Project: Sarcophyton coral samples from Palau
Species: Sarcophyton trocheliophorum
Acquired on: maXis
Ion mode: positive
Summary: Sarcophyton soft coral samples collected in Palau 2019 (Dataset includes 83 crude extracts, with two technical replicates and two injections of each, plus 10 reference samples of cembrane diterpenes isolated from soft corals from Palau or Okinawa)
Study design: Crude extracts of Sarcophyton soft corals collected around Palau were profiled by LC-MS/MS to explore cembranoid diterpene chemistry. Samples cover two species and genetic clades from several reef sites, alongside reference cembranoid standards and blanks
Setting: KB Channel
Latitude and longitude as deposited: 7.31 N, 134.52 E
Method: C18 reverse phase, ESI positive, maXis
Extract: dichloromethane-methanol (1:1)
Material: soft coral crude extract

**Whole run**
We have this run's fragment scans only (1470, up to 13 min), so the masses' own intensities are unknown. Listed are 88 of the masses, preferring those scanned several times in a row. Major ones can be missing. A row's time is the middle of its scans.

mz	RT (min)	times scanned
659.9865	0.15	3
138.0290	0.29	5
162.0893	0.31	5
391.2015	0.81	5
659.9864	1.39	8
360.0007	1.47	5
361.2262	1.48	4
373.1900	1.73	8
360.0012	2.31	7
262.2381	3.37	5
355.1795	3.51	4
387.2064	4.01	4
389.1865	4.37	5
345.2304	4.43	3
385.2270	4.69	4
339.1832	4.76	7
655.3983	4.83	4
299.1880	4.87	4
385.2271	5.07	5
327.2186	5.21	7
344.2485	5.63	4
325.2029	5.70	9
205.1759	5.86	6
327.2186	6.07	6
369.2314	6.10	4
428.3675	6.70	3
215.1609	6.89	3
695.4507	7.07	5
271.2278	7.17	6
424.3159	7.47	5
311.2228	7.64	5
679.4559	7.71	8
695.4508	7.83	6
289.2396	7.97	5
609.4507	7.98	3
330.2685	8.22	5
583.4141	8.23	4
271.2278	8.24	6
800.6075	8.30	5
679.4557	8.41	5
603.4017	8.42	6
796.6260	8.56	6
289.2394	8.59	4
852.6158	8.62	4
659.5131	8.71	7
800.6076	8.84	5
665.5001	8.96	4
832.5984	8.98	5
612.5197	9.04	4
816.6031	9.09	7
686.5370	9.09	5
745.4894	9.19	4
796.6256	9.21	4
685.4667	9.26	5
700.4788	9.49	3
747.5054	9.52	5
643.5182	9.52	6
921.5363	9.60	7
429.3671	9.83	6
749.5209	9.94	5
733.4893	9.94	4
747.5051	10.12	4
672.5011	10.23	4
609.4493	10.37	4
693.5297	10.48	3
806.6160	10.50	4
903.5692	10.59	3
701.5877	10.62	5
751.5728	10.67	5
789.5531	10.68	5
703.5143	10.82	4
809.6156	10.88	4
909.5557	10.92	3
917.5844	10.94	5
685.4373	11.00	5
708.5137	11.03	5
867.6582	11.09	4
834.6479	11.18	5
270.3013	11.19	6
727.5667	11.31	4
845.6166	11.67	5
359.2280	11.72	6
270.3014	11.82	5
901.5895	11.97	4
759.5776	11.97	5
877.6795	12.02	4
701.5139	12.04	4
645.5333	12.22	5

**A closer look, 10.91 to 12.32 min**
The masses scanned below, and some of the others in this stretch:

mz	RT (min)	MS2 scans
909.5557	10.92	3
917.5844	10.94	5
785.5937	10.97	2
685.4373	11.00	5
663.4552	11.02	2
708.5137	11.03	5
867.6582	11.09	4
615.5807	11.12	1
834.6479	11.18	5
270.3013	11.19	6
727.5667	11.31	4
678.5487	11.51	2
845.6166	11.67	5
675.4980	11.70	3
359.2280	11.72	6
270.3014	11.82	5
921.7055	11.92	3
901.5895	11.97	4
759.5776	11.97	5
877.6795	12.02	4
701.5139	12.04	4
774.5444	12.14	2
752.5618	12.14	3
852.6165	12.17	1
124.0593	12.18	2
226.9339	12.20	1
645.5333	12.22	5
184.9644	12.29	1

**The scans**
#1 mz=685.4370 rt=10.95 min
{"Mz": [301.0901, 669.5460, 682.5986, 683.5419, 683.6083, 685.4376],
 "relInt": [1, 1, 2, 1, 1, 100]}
Ion formula C42H63NaO4P+; adduct and structure open. Another ion of the same compound would help confirm this.

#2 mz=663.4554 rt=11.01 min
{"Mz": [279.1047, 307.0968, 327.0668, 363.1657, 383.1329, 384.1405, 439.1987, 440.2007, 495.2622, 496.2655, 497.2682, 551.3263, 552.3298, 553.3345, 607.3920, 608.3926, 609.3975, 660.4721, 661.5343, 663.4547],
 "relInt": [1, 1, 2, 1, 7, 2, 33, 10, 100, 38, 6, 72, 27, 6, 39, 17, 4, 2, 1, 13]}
Ion formula C42H64O4P+; adduct and structure open. This scan alone may not settle the call.

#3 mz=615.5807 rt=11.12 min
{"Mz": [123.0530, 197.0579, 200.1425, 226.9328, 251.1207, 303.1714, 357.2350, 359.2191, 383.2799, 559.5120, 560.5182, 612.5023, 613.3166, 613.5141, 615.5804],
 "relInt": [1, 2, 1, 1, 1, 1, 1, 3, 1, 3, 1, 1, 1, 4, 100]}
Reads as inorganic or metal-containing ion. This scan alone may not settle the call.

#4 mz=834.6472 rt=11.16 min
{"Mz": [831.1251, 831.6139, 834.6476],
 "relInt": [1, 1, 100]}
Ion formula probably C47H89NNaO9+. Another ion of the same compound would help confirm this.

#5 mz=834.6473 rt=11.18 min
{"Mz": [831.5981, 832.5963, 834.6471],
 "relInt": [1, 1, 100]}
Ion formula probably C47H89NNaO9+. Another ion of the same compound would help confirm this.

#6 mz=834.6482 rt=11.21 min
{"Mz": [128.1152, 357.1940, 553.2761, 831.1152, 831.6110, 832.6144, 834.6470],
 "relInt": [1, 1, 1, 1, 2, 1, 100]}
Ion formula probably C47H89NNaO9+. Another ion of the same compound would help confirm this.

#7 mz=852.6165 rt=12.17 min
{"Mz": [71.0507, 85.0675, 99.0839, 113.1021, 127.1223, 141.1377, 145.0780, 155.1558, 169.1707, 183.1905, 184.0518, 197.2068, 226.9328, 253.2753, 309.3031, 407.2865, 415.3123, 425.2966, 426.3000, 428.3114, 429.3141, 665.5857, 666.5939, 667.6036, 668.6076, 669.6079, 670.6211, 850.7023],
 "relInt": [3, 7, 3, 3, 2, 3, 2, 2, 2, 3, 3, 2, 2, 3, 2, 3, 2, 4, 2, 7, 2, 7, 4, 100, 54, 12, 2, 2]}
Ion formula probably C48H87NO9P+.
Fragment ions: 666.5939: C41H81NO3P+ | 667.6036: C45H79O3+

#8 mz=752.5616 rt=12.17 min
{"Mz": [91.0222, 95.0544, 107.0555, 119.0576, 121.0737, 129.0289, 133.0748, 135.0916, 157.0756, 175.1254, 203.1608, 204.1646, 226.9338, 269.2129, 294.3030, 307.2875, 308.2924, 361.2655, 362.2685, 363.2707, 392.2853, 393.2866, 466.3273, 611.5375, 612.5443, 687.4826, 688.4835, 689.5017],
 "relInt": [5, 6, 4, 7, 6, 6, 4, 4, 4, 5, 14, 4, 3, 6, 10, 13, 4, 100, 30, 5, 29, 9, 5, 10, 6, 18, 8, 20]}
A weak lead: PE O-38:5, C43H78NO7P, [M+H]+. This scan alone may not settle the call.
Fragment ions: 611.5375: C41H71O3+

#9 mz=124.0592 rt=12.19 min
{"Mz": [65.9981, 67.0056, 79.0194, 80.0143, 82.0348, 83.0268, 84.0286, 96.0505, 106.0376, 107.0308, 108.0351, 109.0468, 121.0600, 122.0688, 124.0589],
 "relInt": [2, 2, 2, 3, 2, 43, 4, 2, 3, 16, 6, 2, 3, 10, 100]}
Ion formula probably C2H7N5Na+. This spectrum alone may not be enough to confirm it.

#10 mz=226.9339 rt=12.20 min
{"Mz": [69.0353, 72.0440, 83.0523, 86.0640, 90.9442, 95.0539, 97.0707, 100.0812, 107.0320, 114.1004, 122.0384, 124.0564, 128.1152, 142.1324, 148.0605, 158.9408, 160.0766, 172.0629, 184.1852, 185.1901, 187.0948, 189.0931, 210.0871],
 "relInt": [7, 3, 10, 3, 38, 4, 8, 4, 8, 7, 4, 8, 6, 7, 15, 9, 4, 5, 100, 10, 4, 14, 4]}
Reads as inorganic or metal-containing ion. This scan alone may not settle the call.

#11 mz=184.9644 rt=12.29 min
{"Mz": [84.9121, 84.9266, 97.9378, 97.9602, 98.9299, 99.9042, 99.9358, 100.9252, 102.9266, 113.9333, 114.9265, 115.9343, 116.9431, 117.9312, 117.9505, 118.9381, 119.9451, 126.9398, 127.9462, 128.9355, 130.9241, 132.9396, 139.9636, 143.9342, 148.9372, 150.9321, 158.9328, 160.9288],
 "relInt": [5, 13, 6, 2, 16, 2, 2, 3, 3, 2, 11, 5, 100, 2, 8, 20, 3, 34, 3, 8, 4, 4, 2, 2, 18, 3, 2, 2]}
Reads as inorganic or metal-containing ion.

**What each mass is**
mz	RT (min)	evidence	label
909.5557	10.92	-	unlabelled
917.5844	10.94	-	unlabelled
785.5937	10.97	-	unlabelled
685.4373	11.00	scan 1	probably C42H63NaO4P+
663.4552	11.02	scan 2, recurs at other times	probably C42H64O4P+ (perhaps background, or a peak's tail)
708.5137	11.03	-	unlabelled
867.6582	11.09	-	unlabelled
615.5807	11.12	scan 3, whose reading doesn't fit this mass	unlabelled
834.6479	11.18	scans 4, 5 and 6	tentatively C47H89NNaO9+
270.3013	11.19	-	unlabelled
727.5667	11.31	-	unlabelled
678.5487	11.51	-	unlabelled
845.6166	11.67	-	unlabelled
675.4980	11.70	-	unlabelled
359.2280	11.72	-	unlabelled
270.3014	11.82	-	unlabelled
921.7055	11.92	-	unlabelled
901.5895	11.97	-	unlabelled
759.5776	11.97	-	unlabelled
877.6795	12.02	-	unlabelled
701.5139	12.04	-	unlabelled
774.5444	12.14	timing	probably [M+Na]+ of the molecule that gives 752.5618 (tentatively PE O-38:5)
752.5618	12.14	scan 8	tentatively PE O-38:5, C43H78NO7P [M+H]+
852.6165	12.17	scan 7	tentatively C48H87NO9P+
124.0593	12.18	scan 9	tentatively C2H7N5Na+
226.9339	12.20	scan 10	probably an inorganic or metal-containing ion
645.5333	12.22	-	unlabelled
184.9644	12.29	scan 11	probably an inorganic or metal-containing ion

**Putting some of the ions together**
- At 12.14 min, 2 masses probably come from one molecule, tentatively PE O-38:5 (C43H78NO7P): 752.5618 [M+H]+ and 774.5444 [M+Na]+.